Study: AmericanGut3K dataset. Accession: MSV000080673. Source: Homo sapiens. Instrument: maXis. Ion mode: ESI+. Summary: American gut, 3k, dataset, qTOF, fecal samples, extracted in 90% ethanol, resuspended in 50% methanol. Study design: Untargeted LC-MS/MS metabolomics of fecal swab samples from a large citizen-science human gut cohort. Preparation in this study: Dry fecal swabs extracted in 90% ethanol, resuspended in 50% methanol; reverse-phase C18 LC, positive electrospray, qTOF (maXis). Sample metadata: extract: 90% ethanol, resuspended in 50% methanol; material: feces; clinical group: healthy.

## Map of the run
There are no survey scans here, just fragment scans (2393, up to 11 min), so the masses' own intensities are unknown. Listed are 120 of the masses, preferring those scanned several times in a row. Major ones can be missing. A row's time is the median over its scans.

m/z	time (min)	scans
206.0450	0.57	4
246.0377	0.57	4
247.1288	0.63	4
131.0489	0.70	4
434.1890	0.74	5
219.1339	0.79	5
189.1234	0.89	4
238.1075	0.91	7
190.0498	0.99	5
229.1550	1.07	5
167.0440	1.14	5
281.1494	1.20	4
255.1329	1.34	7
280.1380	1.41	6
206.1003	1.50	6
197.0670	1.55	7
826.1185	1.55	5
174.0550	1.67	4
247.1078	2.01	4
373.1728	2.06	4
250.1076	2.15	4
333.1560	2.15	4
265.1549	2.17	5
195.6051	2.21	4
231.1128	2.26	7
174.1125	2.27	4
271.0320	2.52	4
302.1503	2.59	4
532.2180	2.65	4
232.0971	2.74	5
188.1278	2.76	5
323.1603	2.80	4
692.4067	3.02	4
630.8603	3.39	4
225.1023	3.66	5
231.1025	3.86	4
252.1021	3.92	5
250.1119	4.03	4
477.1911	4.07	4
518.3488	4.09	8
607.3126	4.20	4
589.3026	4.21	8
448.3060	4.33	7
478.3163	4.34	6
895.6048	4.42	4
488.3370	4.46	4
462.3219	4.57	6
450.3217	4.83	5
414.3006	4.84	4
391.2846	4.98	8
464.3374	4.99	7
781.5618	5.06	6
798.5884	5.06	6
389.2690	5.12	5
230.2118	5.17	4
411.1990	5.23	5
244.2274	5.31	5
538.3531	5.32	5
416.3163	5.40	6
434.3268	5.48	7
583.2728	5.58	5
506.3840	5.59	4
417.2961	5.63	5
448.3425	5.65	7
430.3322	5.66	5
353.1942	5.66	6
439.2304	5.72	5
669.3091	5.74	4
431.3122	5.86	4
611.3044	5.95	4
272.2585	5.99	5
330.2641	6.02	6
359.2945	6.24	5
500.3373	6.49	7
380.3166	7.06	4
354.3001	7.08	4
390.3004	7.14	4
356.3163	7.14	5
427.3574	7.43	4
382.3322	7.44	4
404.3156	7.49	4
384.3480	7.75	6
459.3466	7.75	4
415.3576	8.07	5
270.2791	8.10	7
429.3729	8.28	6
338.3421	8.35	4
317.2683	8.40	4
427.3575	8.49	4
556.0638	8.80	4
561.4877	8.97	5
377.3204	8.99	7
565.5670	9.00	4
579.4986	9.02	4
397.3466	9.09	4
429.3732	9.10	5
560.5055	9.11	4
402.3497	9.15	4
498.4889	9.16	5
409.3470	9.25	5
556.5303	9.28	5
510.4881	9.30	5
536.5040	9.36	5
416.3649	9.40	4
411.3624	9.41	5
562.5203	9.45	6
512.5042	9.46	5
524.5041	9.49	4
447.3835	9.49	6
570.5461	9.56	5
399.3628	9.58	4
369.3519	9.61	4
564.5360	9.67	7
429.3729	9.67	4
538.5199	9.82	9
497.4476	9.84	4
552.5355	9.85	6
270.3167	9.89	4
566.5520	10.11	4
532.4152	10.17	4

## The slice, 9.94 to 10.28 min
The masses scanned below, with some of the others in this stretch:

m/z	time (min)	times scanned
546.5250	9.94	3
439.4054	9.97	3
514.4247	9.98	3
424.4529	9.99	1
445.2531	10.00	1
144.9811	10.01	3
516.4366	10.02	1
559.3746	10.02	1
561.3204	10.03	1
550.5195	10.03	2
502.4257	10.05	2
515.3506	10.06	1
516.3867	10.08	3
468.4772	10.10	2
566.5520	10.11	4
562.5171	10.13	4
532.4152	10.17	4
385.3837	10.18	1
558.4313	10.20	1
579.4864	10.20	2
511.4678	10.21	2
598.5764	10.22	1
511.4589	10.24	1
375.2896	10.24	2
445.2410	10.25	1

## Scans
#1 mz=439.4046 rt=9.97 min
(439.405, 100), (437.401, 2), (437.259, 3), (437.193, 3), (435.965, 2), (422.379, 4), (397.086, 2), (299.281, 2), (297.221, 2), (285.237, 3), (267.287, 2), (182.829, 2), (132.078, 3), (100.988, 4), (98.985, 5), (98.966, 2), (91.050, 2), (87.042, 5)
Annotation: Best ion formula, uncertain: C30H51N2+.

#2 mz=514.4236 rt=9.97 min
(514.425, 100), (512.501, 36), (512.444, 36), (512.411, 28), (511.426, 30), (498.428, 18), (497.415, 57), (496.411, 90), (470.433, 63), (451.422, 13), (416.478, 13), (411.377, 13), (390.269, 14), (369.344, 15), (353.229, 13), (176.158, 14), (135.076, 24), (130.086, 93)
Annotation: Best ion formula, uncertain: C33H56NO3+. This scan alone may not settle the call.

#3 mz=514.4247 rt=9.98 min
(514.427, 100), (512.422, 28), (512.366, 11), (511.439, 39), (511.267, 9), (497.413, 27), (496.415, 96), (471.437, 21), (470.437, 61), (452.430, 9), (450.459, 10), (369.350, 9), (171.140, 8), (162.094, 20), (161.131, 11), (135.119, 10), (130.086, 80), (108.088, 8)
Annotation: Best ion formula, uncertain: C33H56NO3+.

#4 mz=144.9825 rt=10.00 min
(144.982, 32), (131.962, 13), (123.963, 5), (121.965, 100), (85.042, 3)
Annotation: Likely inorganic or metal-containing ion.

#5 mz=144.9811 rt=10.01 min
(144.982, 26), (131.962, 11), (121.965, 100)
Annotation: Likely inorganic or metal-containing ion.

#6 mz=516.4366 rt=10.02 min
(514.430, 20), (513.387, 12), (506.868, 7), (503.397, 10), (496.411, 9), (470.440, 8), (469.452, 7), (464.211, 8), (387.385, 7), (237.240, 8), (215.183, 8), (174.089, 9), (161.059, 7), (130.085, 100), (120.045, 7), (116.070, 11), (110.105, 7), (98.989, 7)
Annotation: By mass alone: 116.070 C5H10NO2+. No confident formula. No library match.

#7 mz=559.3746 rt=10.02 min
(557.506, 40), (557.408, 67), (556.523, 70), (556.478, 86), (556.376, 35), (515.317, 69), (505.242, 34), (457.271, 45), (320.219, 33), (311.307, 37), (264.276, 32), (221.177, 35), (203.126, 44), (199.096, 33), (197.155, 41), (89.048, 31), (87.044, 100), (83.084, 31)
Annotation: By mass alone: 87.044 C4H7O2+. No confident formula. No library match.

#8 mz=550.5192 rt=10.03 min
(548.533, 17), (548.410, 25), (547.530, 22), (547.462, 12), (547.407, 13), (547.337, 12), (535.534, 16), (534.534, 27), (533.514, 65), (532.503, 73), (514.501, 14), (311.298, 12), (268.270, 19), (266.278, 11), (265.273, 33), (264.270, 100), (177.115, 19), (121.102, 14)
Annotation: The ion is C35H68NO3+.

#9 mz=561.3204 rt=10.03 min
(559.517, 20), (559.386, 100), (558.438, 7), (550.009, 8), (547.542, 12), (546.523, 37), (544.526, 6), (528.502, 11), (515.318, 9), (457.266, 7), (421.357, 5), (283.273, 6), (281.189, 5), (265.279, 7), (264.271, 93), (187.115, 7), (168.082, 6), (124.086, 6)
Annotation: By mass alone: 124.086 C6H10N3+. No confident formula. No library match.

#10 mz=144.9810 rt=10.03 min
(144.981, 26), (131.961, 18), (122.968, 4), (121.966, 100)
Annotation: Likely inorganic or metal-containing ion.

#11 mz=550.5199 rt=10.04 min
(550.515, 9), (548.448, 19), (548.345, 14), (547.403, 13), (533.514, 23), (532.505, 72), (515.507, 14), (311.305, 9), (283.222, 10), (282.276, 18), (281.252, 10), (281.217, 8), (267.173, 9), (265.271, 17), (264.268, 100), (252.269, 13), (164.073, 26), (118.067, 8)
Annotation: Probably Cer 35:2;O2, C35H67NO3, as [M+H]+.

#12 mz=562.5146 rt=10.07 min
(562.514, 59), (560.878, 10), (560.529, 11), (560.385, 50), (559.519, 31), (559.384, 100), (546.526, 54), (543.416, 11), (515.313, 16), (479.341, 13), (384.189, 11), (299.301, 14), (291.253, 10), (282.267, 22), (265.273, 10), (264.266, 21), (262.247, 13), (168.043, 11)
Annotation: Best ion formula, uncertain: C34H69NNaO3+. This ion alone may not settle the call.

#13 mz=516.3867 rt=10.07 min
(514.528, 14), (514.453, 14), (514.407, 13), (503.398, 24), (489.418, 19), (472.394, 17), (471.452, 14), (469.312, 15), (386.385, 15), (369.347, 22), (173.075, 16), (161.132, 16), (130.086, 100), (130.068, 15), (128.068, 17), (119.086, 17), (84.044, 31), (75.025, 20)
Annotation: By mass alone: 161.132 C12H17+, 130.086 C6H12NO2+, 84.044 C4H6NO+. No confident formula. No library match.

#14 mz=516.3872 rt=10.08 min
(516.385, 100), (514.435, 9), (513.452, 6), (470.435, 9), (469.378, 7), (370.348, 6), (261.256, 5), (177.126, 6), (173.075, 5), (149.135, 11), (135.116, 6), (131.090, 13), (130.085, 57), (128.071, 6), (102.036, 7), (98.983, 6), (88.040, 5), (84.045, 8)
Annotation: By mass alone: 135.116 C10H15+, 88.040 C3H6NO2+, 84.045 C4H6NO+. No confident formula. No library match.

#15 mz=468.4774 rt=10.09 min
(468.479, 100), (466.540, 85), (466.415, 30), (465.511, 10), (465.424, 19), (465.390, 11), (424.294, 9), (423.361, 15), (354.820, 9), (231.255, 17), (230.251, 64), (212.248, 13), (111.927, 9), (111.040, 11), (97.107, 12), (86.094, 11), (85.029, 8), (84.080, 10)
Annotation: By mass alone: 85.029 C4H5O2+. No confident formula. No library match.

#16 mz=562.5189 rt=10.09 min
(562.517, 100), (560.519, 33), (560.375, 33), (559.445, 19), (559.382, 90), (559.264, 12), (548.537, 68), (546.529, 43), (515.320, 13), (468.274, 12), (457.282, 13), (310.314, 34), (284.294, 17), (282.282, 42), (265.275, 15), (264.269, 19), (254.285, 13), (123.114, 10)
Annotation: The ion is C36H68NO3+. This scan alone may not settle the call.

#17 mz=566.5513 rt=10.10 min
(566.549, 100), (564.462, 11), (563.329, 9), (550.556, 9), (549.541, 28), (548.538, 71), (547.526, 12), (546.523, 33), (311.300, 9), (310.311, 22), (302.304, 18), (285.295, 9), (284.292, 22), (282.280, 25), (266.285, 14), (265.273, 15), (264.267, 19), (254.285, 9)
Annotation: Probably Cer 36:1;O2, C36H71NO3, as [M+H]+.

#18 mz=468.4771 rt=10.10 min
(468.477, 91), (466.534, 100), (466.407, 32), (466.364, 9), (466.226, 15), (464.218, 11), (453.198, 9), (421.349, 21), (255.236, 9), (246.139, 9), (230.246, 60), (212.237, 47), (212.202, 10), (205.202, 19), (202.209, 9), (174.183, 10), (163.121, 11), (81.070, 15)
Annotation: By mass alone: 81.070 C6H9+. No confident formula. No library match.

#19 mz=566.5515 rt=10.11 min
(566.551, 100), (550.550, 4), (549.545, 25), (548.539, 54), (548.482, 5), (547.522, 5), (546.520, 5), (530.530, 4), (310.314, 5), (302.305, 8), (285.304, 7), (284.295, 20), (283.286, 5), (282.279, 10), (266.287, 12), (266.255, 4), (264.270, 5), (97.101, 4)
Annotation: A weak lead: Cer 36:1;O2, C36H71NO3, [M+H]+.
Peaks: m/z 97.101 C7H13+; m/z 282.279 C18H36NO+; m/z 284.295 C18H38NO+; m/z 302.305 C18H40NO2+; m/z 530.530 C36H68NO+ (2 H2O lost); m/z 548.539 C36H70NO2+ (H2O lost); m/z 566.551 precursor

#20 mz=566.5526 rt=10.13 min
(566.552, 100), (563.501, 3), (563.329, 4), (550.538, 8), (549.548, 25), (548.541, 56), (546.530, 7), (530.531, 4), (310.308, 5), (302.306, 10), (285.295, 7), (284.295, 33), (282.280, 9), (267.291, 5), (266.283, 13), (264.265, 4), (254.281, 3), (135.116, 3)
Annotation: A weak lead: Cer 36:1;O2, C36H71NO3, [M+H]+.
Peaks: m/z 135.116 C10H15+; m/z 266.283 C18H36N+; m/z 282.280 C18H36NO+; m/z 548.541 C36H70NO2+ (H2O lost); m/z 566.552 precursor

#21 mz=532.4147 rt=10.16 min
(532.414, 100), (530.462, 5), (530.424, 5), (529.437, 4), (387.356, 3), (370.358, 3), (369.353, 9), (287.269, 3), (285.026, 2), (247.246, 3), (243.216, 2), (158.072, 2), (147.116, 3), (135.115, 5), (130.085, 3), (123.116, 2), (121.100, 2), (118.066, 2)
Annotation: By mass alone: 121.100 C9H13+. No confident formula. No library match.

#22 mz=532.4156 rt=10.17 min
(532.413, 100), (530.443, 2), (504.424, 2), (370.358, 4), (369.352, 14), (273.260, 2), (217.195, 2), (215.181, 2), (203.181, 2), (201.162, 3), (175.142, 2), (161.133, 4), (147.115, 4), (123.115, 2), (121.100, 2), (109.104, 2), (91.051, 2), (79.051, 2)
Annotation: Best ion formula, uncertain: C36H54NO2+.

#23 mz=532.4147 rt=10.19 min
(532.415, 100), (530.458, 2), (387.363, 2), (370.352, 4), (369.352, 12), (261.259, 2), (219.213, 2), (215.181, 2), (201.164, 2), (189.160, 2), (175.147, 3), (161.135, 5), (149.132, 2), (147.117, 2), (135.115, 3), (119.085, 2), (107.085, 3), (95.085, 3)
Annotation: By mass alone: 149.132 C11H17+, 119.085 C9H11+, 95.085 C7H11+. No confident formula. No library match.

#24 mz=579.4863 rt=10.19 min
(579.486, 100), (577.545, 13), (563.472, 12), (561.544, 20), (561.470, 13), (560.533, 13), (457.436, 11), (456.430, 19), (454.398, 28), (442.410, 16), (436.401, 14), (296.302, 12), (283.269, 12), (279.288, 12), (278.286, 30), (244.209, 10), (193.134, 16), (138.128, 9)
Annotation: By mass alone: 138.128 C9H16N+. No confident formula. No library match.

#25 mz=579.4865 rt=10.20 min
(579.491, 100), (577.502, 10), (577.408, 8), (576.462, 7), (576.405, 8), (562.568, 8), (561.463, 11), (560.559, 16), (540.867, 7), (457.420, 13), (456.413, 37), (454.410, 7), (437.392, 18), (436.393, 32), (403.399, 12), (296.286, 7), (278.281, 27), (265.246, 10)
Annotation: No confident formula. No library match.

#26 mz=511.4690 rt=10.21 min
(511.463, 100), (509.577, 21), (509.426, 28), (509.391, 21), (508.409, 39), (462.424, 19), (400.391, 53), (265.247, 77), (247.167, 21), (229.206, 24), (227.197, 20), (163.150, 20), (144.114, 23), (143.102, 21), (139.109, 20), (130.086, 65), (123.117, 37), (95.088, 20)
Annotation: By mass alone: 130.086 C6H12NO2+. No confident formula. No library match.

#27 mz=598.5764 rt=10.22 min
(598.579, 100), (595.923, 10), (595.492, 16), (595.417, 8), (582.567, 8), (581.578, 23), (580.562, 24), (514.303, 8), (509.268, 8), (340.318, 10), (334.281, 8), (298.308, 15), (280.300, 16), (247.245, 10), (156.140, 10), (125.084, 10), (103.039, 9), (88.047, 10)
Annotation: Best ion formula, uncertain: C37H76NO4+.

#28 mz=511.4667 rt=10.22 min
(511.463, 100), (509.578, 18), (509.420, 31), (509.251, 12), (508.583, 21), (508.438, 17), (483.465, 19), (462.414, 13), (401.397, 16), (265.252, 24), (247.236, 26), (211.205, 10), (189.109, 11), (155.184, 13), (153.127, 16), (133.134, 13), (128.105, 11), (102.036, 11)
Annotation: No confident formula. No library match.

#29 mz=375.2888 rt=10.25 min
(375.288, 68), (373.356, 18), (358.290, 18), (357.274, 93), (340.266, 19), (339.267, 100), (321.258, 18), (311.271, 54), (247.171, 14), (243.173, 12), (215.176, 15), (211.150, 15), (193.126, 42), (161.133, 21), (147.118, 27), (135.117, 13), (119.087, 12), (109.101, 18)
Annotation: The ion is C24H39O3+.

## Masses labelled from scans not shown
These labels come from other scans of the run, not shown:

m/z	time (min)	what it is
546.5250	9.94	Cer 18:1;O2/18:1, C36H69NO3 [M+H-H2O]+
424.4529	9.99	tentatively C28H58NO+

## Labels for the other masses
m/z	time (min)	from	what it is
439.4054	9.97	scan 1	tentatively C30H51N2+
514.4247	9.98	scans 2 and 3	tentatively C33H56NO3+
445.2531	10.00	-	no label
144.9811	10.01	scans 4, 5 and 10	probably an inorganic or metal-containing ion
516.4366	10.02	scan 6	no label
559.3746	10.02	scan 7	no label
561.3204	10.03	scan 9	no label
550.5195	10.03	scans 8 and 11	likely Cer 35:2;O2, C35H67NO3 [M+H]+
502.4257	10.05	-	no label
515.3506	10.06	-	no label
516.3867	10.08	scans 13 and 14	no label
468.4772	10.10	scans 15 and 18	no label
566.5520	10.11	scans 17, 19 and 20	likely Cer 36:1;O2, C36H71NO3 [M+H]+
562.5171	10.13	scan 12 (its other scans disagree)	tentatively C34H69NNaO3+
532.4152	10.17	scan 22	tentatively C36H54NO2+
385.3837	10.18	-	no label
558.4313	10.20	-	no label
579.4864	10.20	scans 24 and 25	no label
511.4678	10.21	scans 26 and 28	no label
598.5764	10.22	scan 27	tentatively C37H76NO4+
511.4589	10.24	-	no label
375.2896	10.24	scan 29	probably C24H39O3+
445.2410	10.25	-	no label